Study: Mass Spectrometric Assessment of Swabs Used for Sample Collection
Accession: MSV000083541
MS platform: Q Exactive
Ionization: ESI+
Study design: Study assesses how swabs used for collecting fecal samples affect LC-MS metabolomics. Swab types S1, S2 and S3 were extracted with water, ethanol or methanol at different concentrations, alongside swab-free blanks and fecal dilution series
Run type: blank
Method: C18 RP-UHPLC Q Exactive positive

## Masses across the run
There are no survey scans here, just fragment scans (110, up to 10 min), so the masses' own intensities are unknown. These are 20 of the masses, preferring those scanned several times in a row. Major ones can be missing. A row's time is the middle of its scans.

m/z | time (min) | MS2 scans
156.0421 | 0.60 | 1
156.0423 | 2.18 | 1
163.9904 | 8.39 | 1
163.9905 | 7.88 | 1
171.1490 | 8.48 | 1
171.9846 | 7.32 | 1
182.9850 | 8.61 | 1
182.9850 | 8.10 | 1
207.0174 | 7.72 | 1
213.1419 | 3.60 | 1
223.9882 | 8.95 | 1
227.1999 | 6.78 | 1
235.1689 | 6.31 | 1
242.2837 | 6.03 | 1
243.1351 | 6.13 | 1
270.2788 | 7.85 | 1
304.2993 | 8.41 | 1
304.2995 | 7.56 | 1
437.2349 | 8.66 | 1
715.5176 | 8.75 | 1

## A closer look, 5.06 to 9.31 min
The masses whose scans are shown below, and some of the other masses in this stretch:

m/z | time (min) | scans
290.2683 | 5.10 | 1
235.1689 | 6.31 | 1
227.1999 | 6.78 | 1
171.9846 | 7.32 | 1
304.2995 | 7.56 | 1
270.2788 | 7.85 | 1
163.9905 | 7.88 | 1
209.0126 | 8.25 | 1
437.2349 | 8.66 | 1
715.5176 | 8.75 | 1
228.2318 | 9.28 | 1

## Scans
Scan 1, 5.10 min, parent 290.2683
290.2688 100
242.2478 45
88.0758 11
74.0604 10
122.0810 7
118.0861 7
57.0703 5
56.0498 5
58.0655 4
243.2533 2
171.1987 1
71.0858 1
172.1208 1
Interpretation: Ion C16H36NO3+, likely [M+H]+ of C16H35NO3; structure open. Confidence 0.90.
Peak assignments:
  56.0498: C3H6N+
  57.0703: C4H9+
  58.0655: C3H8N+
  74.0604: C3H8NO+
  88.0758: C4H10NO+
  118.0861: C5H12NO2+
  122.0810: C4H12NO3+
  242.2478: C15H32NO+ (CH4O2 lost)
  290.2688: C16H36NO3+ (precursor)
Ranked candidates for C16H35NO3 [M+H]+:
  N,N-bis(2-hydroxyethyl)dodecan-1-amine oxide, CCCCCCCCCCCC[N+]([O-])(CCO)CCO (0.49)
  not listed (0.51)

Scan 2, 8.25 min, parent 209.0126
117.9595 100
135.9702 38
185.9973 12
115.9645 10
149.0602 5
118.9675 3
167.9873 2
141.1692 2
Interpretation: Likely inorganic or metal-containing ion. Confidence 0.80.

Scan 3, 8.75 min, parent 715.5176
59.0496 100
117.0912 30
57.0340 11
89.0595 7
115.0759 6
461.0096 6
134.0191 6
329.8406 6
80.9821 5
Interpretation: [M+H]+ of C36H74O13, probably PPG (12), CC(O)COC(C)COC(C)COC(C)COC(C)COC(C)COC(C)COC(C)COC(C)COC(C)COC(C)COC(C)CO. Confidence 0.87.
Peak assignments:
  57.0340: C3H5O+
  59.0496: C3H7O+
  89.0595: C4H9O2+ (piece *COC(C)CO)
  115.0759: C6H11O2+
  117.0912: C6H13O2+
Ranked candidates for C36H74O13 [M+H]+:
  PPG (12), CC(O)COC(C)COC(C)COC(C)COC(C)COC(C)COC(C)COC(C)COC(C)COC(C)COC(C)COC(C)CO (0.87)
  not listed (0.13)

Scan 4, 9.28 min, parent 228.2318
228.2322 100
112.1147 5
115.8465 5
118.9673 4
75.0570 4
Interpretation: Ion formula probably C14H30NO+. A better scan would help confirm this.

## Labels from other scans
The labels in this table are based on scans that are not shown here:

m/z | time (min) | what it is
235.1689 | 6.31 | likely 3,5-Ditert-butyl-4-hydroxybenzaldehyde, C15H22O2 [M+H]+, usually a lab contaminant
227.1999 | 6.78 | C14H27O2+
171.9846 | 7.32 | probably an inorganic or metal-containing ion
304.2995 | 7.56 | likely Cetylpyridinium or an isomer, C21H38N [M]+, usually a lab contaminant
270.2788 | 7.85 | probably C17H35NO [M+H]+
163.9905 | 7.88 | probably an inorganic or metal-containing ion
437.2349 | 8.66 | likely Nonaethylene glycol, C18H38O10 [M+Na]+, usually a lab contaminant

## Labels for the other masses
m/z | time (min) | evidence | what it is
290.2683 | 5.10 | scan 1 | probably C16H35NO3 [M+H]+
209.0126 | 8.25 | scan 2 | probably an inorganic or metal-containing ion
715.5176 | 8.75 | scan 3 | likely PPG (12), C36H74O13 [M+H]+, usually a lab contaminant
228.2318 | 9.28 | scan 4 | tentatively C14H30NO+